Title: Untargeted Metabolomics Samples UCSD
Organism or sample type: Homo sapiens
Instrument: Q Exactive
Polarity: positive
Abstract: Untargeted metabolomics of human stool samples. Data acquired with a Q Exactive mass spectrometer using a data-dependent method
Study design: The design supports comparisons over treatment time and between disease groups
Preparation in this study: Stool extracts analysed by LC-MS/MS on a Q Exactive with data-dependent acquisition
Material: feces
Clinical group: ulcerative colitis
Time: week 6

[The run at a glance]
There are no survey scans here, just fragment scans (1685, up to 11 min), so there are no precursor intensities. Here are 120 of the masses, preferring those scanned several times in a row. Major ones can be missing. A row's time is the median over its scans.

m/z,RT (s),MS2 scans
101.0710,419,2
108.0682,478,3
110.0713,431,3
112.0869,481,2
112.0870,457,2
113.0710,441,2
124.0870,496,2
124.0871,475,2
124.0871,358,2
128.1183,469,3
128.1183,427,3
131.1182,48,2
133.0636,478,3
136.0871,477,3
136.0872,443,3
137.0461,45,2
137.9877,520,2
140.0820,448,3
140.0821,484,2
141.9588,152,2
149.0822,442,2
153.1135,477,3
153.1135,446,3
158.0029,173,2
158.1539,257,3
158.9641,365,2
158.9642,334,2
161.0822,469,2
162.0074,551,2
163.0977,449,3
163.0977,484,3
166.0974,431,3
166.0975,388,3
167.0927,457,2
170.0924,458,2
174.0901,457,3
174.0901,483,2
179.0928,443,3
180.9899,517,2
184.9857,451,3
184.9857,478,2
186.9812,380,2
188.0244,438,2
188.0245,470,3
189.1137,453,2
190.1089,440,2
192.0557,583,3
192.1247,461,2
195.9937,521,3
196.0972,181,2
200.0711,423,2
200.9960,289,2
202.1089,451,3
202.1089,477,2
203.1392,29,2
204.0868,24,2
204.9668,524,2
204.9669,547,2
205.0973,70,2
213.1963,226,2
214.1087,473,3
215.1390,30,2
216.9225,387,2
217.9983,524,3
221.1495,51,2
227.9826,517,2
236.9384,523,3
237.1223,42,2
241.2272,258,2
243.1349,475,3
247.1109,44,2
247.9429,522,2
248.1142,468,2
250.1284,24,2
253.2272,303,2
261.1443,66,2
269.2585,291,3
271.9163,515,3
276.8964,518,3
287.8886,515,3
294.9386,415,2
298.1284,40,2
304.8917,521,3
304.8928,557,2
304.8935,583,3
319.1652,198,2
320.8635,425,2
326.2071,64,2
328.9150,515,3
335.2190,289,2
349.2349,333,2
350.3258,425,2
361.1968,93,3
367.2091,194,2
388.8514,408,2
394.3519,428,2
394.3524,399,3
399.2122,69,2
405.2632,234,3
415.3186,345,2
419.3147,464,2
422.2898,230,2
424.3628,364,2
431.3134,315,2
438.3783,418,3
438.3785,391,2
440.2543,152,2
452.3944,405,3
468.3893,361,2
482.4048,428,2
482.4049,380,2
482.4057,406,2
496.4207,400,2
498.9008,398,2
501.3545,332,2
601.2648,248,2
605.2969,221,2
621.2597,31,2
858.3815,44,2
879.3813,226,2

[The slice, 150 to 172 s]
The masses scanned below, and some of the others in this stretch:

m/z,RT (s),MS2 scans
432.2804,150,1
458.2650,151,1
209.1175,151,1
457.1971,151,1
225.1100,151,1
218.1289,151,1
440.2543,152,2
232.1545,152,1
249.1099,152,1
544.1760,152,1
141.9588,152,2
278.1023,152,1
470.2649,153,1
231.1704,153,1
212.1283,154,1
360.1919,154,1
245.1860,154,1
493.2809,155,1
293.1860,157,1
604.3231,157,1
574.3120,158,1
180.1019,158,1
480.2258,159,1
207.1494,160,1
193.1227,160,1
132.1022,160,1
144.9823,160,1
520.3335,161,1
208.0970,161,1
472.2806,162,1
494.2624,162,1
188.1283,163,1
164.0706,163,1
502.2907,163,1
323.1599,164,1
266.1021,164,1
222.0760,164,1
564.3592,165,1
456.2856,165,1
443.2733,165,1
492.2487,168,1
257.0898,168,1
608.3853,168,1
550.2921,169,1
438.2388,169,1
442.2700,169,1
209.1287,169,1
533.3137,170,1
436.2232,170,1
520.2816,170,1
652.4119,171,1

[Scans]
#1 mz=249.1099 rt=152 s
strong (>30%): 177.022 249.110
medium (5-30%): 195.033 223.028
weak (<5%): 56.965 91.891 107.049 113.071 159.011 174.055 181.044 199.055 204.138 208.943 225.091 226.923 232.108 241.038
Best ion formula, uncertain: C12H18NaO4+. A better scan would help confirm this.

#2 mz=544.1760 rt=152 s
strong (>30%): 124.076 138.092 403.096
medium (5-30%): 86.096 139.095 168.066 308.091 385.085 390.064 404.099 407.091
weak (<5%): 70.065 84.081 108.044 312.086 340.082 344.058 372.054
Small ions: 168.066 C8H10NO3+, 138.092 C8H12NO+, 124.076 C7H10NO+, 86.096 C5H12N+.

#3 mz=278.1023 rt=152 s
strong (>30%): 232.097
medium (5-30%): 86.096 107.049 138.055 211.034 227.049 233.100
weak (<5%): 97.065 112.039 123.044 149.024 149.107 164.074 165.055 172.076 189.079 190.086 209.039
Fragment formulas: 232.097 C13H14NO3+, 107.049 C7H7O+. C14H16NO5+; most likely C14H15NO5 as [M+H]+. No structure assigned. (p = 0.74)

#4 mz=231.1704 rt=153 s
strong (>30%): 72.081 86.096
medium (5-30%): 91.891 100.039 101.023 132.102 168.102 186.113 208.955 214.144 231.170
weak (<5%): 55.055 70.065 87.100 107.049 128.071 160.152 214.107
Marker ions: 86.096 leucine/isoleucine immonium, 72.081 valine immonium. Tentative: ValylIsoleucine (C11H22N2O3, [M+H]+), CCC(C)C(NC(=O)C(N)C(C)C)C(=O)O, or a close isomer.

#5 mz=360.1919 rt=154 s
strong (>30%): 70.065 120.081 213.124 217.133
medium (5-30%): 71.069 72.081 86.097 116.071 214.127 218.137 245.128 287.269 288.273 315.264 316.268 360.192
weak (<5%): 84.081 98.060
Peaks explained: 245.128 C14H17N2O2+, 217.133 C13H17N2O+, 213.124 C10H17N2O3+, 120.081 C8H10N+, 116.071 C5H10NO2+, 70.065 C4H8N+. Likely Phe-Pro-Pro, NC(Cc1ccccc1)C(=O)N1CCCC1C(=O)N1CCCC1C(=O)O or a close isomer (C19H25N3O4, [M+H]+). (p = 0.73)

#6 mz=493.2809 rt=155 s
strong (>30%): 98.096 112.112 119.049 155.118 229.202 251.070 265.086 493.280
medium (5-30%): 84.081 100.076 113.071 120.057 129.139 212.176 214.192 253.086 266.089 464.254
[M+H]+ of C28H36N4O4; a weak lead is O=C1C2c3cc(ccc3OC2c2ccc(O)cc2)C2CC(O)=NCCCN1CCCCNCCCN2 or something close to it. (p = 0.51).
Candidates for C28H36N4O4 [M+H]+, with the chance of each:
O=C1C2c3cc(ccc3OC2c2ccc(O)cc2)C2CC(O)=NCCCN1CCCCNCCCN2 (0.37)
O=C1CC2NCCCNCCCCN(CCCN1)C(=O)C=Cc1ccc(O)c(c1)Oc1ccc2cc1 (0.06)
O=C1CC2NCCCCNCCCN(CCCN1)C(=O)C1c3cc2ccc3OC1c1ccc(O)cc1 (0.04)
O=C1CC2NCCCNCCCCN(CCCN1)C(=O)C1c3c(cccc32)OC1c1ccc(O)cc1 (0.04)
none of these (0.49)

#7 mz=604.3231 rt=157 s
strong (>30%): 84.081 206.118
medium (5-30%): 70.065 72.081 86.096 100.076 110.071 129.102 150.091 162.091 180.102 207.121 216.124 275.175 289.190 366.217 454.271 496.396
Assigned ions: 206.118 C12H16NO2+, 150.091 C9H12NO+, 84.081 C5H10N+. Best ion formula, uncertain: C31H46N3O9+. (p = 0.59).
Candidates for C31H45N3O9 [M+H]+, with the chance of each:
O=C(CCc1ccc(O)cc1)NCCCN(CCCCNCC(=O)C(O)C(O)C(O)CO)C(=O)CCc1ccc(O)cc1 (in silico) (0.14)
none of these (0.86)

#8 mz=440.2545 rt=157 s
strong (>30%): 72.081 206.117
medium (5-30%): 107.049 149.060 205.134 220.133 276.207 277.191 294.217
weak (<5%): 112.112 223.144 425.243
Fragment formulas: 206.117 C12H16NO2+, 205.134 C12H17N2O+, 72.081 C4H10N+. C25H34N3O4+; most likely C25H33N3O4 as [M+H]+. No structure assigned. (p = 0.95).
Candidates for C25H33N3O4 [M+H]+, with the chance of each:
O=C(C=Cc1ccc(O)cc1)NCCCCNCCCNC(=O)CCc1ccc(O)cc1 (in silico) (0.16)
none of these (0.84)

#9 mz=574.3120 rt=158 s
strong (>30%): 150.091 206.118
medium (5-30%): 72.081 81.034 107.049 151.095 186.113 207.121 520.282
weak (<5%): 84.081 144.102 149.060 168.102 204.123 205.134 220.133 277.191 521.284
Neutral losses: 3 H2O to 520.282. Formula candidates: C30H44N3O8+ 0.74. Under C30H44N3O8+: peaks explained: 520.282 C30H38N3O5+, 206.118 C12H16NO2+, 150.091 C9H12NO+, 81.034 C5H5O+.

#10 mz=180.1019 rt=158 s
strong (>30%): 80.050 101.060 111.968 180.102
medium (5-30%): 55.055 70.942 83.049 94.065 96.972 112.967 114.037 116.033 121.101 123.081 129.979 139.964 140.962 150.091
Neutral losses: CH2O to 150.091. Assigned product ions: 101.060 C5H9O2+, 80.050 C5H6N+. Best ion formula, uncertain: C10H14NO2+. (p = 0.85).
Candidates for C10H14NO2 [M]+, with the chance of each:
carboxybutylpyridinium, O=C(O)CCCC[n+]1ccccc1 (0.20)
none of these (0.80)

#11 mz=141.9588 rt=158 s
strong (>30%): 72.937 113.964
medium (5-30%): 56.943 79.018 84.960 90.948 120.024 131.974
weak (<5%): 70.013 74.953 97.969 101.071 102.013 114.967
Likely inorganic or metal-containing ion. (p = 0.80)

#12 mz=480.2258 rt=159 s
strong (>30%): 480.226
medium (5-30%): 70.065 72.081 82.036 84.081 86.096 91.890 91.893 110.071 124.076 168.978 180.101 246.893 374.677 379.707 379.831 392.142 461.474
Best ion formula, uncertain: C25H35KN3O4+. Another ion of the same compound would help confirm this.

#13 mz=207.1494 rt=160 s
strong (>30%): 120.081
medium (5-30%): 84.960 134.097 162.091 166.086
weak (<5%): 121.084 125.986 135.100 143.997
Neutral losses: C2H7N to 162.091. Assigned ions: 162.091 C10H12NO+, 134.097 C9H12N+, 120.081 C8H10N+. Best ion formula, uncertain: C12H19N2O+. (p = 0.68)

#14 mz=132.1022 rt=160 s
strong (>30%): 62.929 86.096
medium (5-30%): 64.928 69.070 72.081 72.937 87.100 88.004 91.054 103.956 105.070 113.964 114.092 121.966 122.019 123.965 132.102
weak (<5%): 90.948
Peaks explained: 114.092 C6H12NO+, 86.096 C5H12N+, 72.081 C4H10N+, 69.070 C5H9+. C6H14NO2+; most likely C6H13NO2 as [M+H]+. No structure assigned. (p = 0.96).
Candidates for C6H13NO2 [M+H]+, with the chance of each:
Leucine, CC(C)CC(N)C(=O)O (0.19)
Isoleucine, CCC(C)C(N)C(=O)O (0.13)
none of these (0.68)

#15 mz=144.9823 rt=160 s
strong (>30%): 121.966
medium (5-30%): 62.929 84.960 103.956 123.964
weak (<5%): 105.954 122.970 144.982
Likely inorganic or metal-containing ion. (p = 0.80)

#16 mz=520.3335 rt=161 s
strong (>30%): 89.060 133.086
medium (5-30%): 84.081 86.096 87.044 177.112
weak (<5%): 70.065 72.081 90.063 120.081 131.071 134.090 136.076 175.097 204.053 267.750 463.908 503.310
Assigned product ions: 177.112 C8H17O4+, 133.086 C6H13O3+, 89.060 C4H9O2+, 87.044 C4H7O2+. Ion formula C22H50NO12+; adduct and structure open. (p = 0.98)

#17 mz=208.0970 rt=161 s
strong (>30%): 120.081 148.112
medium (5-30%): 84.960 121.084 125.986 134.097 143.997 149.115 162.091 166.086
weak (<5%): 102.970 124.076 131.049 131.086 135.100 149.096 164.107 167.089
Neutral losses: C2H2O to 166.086, CH2O2 to 162.091, C2H2O3 to 134.097. Likely N-acetylphenylalanine, CC(=O)NC(Cc1ccccc1)C(=O)O (C11H13NO3, [M+H]+). (p = 0.88).
Candidates for C11H13NO3 [M+H]+, with the chance of each:
N-acetylphenylalanine, CC(=O)NC(Cc1ccccc1)C(=O)O (0.88)
none of these (0.12)

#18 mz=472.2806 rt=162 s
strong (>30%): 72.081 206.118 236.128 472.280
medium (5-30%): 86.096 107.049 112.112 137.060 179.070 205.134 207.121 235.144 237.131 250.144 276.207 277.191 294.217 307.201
C26H38N3O5+; most likely C26H37N3O5 as [M+H]+. No structure assigned. (p = 0.94).
Candidates for C26H37N3O5 [M+H]+, with the chance of each:
COc1cc(CCC(=O)NCCCN(CCCCN)C(=O)CCc2ccc(O)cc2)ccc1O (in silico) (0.12)
COc1cc(CCC(=O)N(CCCCN)CCCNC(=O)CCc2ccc(O)cc2)ccc1O (in silico) (0.05)
none of these (0.83)

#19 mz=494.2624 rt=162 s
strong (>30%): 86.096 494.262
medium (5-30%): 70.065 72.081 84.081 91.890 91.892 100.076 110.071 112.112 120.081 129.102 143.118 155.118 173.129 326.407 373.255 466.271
Elutes with scan 18, and together they fit one molecule, C26H37N3O5, as [M+H]+ there and [M+Na]+ here. So this ion is probably C26H37N3NaO5+.

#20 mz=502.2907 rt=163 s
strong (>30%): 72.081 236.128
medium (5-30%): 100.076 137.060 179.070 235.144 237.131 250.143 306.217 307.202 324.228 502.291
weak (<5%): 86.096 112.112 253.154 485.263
C27H40N3O6+; most likely C27H39N3O6 as [M+H]+. No structure assigned. (p = 0.97). Likely class: Phenols.
Candidates for C27H39N3O6 [M+H]+, with the chance of each:
COc1cc(CCC(=O)NCCCCNCCCNC(=O)CCc2ccc(O)c(OC)c2)ccc1O (in silico) (0.16)
COc1ccc(CCC(=O)NCCCCNCCCNC(=O)CCc2ccc(OC)c(O)c2)cc1O (in silico) (0.03)
none of these (0.81)

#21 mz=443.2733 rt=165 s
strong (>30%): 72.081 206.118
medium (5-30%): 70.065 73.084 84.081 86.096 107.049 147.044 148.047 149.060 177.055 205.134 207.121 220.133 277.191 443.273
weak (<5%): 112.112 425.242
C25H36N3O4+; most likely C25H35N3O4 as [M+H]+. No structure assigned. What was isolated is the M+1 isotope of that ion. (p = 0.74)

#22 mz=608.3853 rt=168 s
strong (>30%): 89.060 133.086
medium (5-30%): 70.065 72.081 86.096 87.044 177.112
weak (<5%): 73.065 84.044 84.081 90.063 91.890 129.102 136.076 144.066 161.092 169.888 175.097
Peaks explained: 133.086 C6H13O3+, 89.060 C4H9O2+. HO-PEG13-OH, OCCOCCOCCOCCOCCOCCOCCOCCOCCOCCOCCOCCOCCO; C26H54O14, [M+NH4]+. No standard was run. (p = 0.94).
Candidates for C26H54O14 [M+NH4]+, with the chance of each:
HO-PEG13-OH, OCCOCCOCCOCCOCCOCCOCCOCCOCCOCCOCCOCCOCCO (0.94)
none of these (0.06)

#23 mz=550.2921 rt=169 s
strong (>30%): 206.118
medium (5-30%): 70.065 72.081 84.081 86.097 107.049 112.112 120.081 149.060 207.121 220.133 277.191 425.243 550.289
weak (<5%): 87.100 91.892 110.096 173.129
Small ions: 112.112 C7H14N+, 107.049 C7H7O+, 86.097 C5H12N+, 84.081 C5H10N+, 70.065 C4H8N+. Often a marker: 86.097 (leucine or isoleucine immonium); isomers are possible.

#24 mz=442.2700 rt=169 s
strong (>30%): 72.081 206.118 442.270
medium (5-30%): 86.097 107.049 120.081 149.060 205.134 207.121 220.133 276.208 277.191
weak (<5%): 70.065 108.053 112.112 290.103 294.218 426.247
Peaks explained: 206.118 C12H16NO2+, 205.134 C12H17N2O+, 107.049 C7H7O+, 72.081 C4H10N+. C25H36N3O4+; most likely C25H35N3O4 as [M+H]+. No structure assigned. (p = 0.94). Likely class: Phenols.
Candidates for C25H35N3O4 [M+H]+, with the chance of each:
NCCCCN(CCCNC(=O)CCc1ccc(O)cc1)C(=O)CCc1ccc(O)cc1 (in silico) (0.17)
O=C(CCc1ccc(O)cc1)NCCCCNCCCNC(=O)CCc1ccc(O)cc1 (in silico) (0.03)
none of these (0.80)

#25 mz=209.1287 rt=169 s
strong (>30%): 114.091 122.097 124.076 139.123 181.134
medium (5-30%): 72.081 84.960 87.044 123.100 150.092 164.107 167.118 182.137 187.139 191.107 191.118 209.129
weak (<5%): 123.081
Fragments: 181.134 C10H17N2O+, 139.123 C8H15N2+, 124.076 C7H10NO+, 122.097 C8H12N+, 114.091 C6H12NO+, 72.081 C4H10N+. Ion formula C11H17N2O2+; adduct and structure open. (p = 0.93)

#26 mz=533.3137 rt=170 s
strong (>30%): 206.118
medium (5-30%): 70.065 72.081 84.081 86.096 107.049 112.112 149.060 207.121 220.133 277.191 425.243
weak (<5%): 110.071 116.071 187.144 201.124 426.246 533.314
Small ions: 112.112 C7H14N+, 107.049 C7H7O+, 86.096 C5H12N+, 72.081 C4H10N+, 70.065 C4H8N+.

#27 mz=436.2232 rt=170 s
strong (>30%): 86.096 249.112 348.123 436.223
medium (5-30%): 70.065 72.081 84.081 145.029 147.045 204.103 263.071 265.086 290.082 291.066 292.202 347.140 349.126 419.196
Assigned ions: 348.123 C21H18NO4+, 249.112 C14H17O4+, 86.096 C5H12N+. C25H30N3O4+; most likely C25H29N3O4 as [M+H]+. No structure assigned. (p = 0.85).
Candidates for C25H29N3O4 [M+H]+, with the chance of each:
Cadabicine, O=C1C=Cc2ccc(O)c(c2)Oc2ccc(cc2)C=CC(=O)NCCCNCCCCN1 (0.22)
O=C1C=Cc2ccc(cc2)Oc2cc(ccc2O)C=CC(=O)NCCCNCCCCN1 (in silico) (0.06)
none of these (0.72)

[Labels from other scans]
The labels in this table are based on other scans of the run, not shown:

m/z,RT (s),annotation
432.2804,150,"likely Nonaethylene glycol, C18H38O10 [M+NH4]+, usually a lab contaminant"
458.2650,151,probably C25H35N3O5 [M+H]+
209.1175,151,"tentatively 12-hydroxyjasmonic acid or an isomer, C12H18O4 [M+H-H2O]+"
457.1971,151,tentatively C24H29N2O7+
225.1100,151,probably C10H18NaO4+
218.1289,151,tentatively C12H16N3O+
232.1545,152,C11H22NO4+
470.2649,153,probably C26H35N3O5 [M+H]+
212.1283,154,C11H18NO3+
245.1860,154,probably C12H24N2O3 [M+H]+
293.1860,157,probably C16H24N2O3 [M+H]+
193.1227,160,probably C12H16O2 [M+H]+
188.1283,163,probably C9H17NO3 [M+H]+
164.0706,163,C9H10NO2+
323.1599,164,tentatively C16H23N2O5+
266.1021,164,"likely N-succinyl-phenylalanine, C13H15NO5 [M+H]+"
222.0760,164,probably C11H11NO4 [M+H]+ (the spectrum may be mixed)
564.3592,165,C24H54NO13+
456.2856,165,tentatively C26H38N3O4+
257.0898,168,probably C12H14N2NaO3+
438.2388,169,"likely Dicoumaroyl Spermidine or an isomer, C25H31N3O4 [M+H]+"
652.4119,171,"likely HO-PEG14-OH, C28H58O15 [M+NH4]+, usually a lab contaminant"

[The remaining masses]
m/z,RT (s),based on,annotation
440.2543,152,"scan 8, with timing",probably [M+H-H2O]+ of the molecule that gives 458.2650 (C25H35N3O5)
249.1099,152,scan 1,tentatively C12H18NaO4+
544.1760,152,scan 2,unassigned
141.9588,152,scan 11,probably an inorganic or metal-containing ion
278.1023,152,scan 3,probably C14H15NO5 [M+H]+
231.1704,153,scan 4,"tentatively ValylIsoleucine or an isomer, C11H22N2O3 [M+H]+"
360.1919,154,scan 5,"likely Phe-Pro-Pro or an isomer, C19H25N3O4 [M+H]+"
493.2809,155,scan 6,"tentatively O=C1C2c3cc(ccc3OC2c2ccc(O)cc2)C2CC(O)=NCCCN1CCCCNCCCN2 or an isomer, C28H36N4O4 [M+H]+"
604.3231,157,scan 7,tentatively C31H46N3O9+
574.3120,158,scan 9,unassigned
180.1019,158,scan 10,tentatively C10H14NO2+
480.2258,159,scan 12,tentatively C25H35KN3O4+
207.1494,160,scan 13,tentatively C12H19N2O+
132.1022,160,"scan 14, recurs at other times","probably C6H13NO2 [M+H]+ (perhaps background, or a peak's tail)"
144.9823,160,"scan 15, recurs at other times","probably an inorganic or metal-containing ion (perhaps background, or a peak's tail)"
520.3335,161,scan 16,C22H50NO12+
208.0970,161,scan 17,"likely N-acetylphenylalanine, C11H13NO3 [M+H]+"
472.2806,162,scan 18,probably C26H37N3O5 [M+H]+
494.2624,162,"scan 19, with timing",probably [M+Na]+ of the molecule that gives 472.2806 (C26H37N3O5)
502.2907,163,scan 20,probably C27H39N3O6 [M+H]+
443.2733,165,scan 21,perhaps an isotope peak of C25H36N3O4+
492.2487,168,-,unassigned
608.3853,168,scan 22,"HO-PEG13-OH, C26H54O14 [M+NH4]+, usually a lab contaminant"
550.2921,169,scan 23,unassigned
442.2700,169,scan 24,probably C25H35N3O4 [M+H]+
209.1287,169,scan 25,C11H17N2O2+
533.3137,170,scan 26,unassigned
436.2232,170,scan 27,probably C25H29N3O4 [M+H]+
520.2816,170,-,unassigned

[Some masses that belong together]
- At 151 s, 2 masses probably come from one molecule, C25H35N3O5: 458.2650 [M+H]+ and 440.2543 [M+H-H2O]+.
- At 162 s, 2 masses probably come from one molecule, C26H37N3O5: 472.2806 [M+H]+ and 494.2624 [M+Na]+.